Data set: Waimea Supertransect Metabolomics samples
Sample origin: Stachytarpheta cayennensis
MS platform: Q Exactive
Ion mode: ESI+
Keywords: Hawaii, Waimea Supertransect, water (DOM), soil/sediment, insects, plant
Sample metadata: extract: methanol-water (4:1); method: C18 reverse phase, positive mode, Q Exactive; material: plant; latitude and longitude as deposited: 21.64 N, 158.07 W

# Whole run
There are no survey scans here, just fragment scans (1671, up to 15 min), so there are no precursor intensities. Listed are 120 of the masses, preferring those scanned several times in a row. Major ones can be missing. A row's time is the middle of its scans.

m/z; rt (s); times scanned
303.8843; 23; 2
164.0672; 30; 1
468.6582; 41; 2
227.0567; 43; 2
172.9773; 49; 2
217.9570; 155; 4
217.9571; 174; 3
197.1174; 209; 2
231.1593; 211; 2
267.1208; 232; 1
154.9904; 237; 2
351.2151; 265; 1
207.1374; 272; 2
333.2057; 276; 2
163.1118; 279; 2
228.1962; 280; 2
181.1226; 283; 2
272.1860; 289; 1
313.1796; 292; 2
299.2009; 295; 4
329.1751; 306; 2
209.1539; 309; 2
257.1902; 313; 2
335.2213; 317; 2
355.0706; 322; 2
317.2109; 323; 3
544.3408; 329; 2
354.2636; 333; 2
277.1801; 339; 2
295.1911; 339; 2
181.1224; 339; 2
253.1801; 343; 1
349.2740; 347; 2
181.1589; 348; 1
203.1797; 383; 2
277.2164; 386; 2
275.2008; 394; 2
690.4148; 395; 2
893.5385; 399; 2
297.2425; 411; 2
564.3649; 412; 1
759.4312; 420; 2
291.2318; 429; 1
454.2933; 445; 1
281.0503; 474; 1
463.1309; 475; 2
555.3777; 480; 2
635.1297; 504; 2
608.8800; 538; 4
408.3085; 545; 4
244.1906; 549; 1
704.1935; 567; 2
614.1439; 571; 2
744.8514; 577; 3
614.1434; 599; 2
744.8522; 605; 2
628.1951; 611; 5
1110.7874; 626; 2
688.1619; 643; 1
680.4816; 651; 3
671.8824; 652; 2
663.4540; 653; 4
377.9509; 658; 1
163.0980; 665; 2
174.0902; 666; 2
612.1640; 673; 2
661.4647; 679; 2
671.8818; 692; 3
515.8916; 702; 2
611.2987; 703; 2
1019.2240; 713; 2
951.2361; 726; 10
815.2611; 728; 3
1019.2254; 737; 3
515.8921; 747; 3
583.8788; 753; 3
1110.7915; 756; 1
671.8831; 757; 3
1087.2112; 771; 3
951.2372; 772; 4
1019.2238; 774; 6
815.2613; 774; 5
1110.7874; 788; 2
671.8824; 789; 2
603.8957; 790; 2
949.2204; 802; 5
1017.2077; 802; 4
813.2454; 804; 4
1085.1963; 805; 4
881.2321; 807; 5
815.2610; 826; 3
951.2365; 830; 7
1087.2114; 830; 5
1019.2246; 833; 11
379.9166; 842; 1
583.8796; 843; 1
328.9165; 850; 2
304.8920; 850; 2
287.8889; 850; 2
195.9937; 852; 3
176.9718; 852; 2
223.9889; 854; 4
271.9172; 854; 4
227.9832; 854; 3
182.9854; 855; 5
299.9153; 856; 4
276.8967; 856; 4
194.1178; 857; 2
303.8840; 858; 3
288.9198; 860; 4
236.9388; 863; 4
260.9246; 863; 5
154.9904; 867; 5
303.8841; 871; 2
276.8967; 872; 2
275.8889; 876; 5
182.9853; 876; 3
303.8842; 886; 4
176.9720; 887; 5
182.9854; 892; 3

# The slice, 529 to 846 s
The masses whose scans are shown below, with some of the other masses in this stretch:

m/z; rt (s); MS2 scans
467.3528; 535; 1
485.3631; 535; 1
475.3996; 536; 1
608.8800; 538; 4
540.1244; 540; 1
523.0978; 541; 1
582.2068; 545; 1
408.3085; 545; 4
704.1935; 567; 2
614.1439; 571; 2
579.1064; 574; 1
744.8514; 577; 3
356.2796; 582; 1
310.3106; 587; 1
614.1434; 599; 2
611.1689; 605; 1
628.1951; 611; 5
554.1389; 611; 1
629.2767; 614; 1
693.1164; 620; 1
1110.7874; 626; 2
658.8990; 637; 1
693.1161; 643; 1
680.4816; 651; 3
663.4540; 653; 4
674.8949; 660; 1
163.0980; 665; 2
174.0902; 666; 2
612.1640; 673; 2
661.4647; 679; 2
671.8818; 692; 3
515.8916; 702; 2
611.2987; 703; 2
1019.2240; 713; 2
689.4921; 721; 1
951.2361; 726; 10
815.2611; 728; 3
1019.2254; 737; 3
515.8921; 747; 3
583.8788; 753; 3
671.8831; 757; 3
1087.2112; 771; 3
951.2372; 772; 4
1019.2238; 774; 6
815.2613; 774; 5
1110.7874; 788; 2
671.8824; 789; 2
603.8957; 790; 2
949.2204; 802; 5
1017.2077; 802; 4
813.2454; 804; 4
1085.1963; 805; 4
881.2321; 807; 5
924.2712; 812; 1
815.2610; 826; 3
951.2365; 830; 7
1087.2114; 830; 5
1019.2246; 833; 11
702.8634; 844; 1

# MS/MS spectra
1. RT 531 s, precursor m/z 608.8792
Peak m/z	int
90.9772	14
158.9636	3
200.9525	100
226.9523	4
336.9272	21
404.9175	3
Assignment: Likely inorganic or metal-containing ion.

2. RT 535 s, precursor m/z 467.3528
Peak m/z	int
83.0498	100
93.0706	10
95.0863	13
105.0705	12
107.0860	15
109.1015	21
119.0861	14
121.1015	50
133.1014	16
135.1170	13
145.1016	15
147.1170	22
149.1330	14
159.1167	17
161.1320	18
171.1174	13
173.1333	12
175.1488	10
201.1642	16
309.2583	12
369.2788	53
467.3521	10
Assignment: Ion formula C31H47O3+; adduct and structure open.
Peaks: 83.0498 C5H7O+; 93.0706 C7H9+; 95.0863 C7H11+; 105.0705 C8H9+; 107.0860 C8H11+; 109.1015 C8H13+; 119.0861 C9H11+; 121.1015 C9H13+; 133.1014 C10H13+; 135.1170 C10H15+; 145.1016 C11H13+; 147.1170 C11H15+; 149.1330 C11H17+; 159.1167 C12H15+; 161.1320 C12H17+; 171.1174 C13H15+; 173.1333 C13H17+; 175.1488 C13H19+; 201.1642 C15H21+; 309.2583 C23H33+; 369.2788 C25H37O2+; 467.3521 precursor

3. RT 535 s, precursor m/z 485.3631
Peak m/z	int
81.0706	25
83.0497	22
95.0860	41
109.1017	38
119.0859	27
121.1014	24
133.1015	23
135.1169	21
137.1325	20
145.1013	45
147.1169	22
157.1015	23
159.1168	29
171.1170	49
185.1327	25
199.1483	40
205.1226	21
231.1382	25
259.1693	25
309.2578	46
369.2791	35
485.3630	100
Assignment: Ion formula C31H49O4+; adduct and structure open.
Peaks: 81.0706 C6H9+; 83.0497 C5H7O+; 95.0860 C7H11+; 109.1017 C8H13+; 119.0859 C9H11+; 121.1014 C9H13+; 133.1015 C10H13+; 135.1169 C10H15+; 137.1325 C10H17+; 145.1013 C11H13+; 147.1169 C11H15+; 157.1015 C12H13+; 159.1168 C12H15+; 171.1170 C13H15+; 185.1327 C14H17+; 199.1483 C15H19+; 205.1226 C13H17O2+; 231.1382 C15H19O2+; 259.1693 C17H23O2+; 309.2578 C23H33+; 369.2791 C25H37O2+; 485.3630 precursor

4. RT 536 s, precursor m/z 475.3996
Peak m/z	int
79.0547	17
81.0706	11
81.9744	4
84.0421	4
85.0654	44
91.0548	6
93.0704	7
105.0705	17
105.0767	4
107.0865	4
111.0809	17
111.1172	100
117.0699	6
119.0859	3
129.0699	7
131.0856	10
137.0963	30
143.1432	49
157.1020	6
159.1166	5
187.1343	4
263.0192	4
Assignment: Ion C27H55O6+; neutral C27H54O6, RDBE 1; structure open.
Peaks: 79.0547 C6H7+; 81.0706 C6H9+; 85.0654 C5H9O+; 91.0548 C7H7+; 93.0704 C7H9+; 105.0705 C8H9+; 107.0865 C8H11+; 111.0809 C7H11O+; 111.1172 C8H15+; 117.0699 C9H9+; 129.0699 C10H9+; 131.0856 C10H11+; 137.0963 C9H13O+; 143.1432 C9H19O+; 157.1020 C12H13+; 159.1166 C12H15+

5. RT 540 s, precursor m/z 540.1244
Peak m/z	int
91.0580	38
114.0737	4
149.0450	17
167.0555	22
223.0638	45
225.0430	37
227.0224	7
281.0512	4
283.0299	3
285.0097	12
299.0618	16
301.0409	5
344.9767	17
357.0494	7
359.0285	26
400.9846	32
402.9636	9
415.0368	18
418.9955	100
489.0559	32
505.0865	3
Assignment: Likely siloxane background ion.

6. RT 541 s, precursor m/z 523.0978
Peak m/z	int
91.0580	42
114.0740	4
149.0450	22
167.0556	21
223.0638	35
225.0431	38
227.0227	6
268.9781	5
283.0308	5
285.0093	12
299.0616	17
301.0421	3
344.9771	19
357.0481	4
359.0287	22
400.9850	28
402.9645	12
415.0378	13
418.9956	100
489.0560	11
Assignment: Likely siloxane background ion.

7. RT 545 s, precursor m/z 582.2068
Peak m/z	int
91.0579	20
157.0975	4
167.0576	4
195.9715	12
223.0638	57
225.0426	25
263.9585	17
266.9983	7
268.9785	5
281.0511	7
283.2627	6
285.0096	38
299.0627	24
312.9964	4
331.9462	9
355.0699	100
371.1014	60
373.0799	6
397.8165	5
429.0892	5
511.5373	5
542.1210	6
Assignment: Likely siloxane background ion.

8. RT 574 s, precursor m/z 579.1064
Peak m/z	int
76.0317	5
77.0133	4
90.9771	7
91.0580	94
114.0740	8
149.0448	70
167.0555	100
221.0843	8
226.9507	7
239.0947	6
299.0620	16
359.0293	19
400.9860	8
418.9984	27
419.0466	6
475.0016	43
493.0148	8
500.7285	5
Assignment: Likely siloxane background ion.

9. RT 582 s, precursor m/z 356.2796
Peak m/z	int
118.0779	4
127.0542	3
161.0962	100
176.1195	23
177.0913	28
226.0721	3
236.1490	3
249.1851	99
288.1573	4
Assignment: Tentatively 1,4-bis(2-tert-butylperoxypropan-2-yl)benzene, CC(C)(C)OOC(C)(C)c1ccc(C(C)(C)OOC(C)(C)C)cc1 (C20H34O4, [M+NH4]+).
Peaks: 161.0962 C11H13O+; 176.1195 C12H16O+•; 177.0913 C11H13O2+
Structure candidates for C20H34O4 [M+NH4]+, most likely first: 0.56 1,4-bis(2-tert-butylperoxypropan-2-yl)benzene, CC(C)(C)OOC(C)(C)c1ccc(C(C)(C)OOC(C)(C)C)cc1; 0.44 none of these

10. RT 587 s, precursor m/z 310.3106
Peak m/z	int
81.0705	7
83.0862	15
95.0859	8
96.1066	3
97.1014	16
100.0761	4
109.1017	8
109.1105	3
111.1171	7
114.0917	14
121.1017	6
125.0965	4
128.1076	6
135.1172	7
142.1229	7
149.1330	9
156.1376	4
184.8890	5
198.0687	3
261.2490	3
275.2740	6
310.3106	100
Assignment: Ion formula C20H40NO+; adduct and structure open.
Peaks: 81.0705 C6H9+; 83.0862 C6H11+; 95.0859 C7H11+; 97.1014 C7H13+; 100.0761 C5H10NO+; 109.1017 C8H13+; 111.1171 C8H15+; 114.0917 C6H12NO+; 121.1017 C9H13+; 125.0965 C8H13O+; 128.1076 C7H14NO+; 135.1172 C10H15+; 142.1229 C8H16NO+; 149.1330 C11H17+; 275.2740 C20H35+; 310.3106 precursor

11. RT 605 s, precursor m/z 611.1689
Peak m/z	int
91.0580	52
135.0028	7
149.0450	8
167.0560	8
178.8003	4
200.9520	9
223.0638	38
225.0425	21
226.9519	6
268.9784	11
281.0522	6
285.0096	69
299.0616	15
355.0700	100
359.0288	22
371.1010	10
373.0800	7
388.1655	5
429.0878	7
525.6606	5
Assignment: Likely siloxane background ion.

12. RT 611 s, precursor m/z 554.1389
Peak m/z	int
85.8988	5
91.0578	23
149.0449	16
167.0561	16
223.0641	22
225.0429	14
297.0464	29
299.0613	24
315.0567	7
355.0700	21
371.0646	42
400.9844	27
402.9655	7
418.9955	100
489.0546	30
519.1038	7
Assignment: Likely siloxane background ion.

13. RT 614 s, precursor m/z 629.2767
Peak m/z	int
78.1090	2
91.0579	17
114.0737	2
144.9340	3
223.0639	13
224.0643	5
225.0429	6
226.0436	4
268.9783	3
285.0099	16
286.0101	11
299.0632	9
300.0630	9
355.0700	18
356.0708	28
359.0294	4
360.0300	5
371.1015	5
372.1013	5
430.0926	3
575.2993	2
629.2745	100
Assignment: Likely siloxane background ion.

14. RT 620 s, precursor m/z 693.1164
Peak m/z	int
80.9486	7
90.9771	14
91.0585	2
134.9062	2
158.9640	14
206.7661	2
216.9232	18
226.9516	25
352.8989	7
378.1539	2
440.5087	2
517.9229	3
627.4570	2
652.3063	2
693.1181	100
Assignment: Likely inorganic or metal-containing ion.

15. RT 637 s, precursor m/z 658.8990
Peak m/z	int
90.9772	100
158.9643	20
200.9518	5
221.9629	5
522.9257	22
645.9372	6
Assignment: Likely inorganic or metal-containing ion.

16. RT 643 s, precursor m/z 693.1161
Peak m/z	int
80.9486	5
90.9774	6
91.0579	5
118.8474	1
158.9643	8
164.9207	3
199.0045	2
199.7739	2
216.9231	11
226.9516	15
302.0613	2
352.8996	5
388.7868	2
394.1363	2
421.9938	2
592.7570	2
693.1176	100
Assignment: Likely inorganic or metal-containing ion.

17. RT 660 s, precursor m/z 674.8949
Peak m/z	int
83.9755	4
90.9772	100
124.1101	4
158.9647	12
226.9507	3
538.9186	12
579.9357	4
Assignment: Likely inorganic or metal-containing ion.

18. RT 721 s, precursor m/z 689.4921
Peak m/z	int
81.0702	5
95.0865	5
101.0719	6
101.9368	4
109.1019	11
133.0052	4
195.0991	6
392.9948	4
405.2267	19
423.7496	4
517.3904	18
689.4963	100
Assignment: Low-mass fragments fit 109.1019 C8H13+, 101.0719 C4H9N2O+, 95.0865 C7H11+, 81.0702 C6H9+. Formula: undetermined. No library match.

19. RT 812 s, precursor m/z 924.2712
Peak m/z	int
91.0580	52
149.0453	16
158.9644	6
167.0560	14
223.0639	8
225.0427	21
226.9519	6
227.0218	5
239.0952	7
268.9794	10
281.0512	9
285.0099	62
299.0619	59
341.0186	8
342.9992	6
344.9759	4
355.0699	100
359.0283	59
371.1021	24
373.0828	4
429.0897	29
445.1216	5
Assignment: Likely siloxane background ion.

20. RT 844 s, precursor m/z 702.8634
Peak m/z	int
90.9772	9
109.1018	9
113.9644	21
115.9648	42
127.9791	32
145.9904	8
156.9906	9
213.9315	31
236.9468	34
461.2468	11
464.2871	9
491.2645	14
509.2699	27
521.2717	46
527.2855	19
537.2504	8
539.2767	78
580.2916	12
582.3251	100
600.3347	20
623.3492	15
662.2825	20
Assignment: Low-mass fragments fit 109.1018 C8H13+. Formula: undetermined. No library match.

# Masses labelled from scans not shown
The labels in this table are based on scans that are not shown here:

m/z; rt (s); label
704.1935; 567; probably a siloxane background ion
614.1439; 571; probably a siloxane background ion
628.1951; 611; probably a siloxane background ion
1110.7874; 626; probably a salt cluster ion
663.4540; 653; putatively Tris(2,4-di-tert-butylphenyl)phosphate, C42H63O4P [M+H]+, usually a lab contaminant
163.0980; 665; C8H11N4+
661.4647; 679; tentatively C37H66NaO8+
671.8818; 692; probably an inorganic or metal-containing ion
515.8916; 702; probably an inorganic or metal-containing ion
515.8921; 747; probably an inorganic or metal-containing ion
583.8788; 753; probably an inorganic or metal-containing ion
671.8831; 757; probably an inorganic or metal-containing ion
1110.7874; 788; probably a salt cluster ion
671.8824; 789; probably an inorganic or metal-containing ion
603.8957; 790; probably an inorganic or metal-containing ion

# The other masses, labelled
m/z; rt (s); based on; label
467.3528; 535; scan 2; C31H47O3+
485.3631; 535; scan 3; C31H49O4+
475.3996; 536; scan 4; C27H55O6+
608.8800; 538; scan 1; probably an inorganic or metal-containing ion
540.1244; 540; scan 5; probably a siloxane background ion
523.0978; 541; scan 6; probably a siloxane background ion
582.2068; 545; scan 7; probably a siloxane background ion
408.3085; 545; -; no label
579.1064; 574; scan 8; probably a siloxane background ion
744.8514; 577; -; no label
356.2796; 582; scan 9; tentatively 1,4-bis(2-tert-butylperoxypropan-2-yl)benzene, C20H34O4 [M+NH4]+, usually a lab contaminant
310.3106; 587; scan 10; C20H40NO+
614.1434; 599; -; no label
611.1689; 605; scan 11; probably a siloxane background ion
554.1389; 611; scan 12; probably a siloxane background ion
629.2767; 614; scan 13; probably a siloxane background ion
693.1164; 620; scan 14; probably an inorganic or metal-containing ion
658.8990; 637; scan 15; probably an inorganic or metal-containing ion
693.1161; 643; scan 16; probably an inorganic or metal-containing ion
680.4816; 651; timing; probably [M+NH4]+ of the molecule that gives 663.4540 (putatively Tris(2,4-di-tert-butylphenyl)phosphate), usually a lab contaminant
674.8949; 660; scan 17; probably an inorganic or metal-containing ion
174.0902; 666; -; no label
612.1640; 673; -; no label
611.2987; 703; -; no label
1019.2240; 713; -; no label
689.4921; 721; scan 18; no label
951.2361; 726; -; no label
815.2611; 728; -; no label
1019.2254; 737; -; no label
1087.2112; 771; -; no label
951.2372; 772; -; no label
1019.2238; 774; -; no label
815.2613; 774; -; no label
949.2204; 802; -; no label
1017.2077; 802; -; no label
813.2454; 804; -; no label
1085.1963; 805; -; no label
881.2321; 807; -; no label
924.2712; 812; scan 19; probably a siloxane background ion
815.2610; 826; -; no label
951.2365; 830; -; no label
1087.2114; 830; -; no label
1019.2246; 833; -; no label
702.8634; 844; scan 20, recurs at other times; no label (perhaps background, or a peak's tail)

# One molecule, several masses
- At 653 s, 2 masses probably come from one molecule, putatively Tris(2,4-di-tert-butylphenyl)phosphate (C42H63O4P), usually a lab contaminant: 663.4540 [M+H]+ and 680.4816 [M+NH4]+.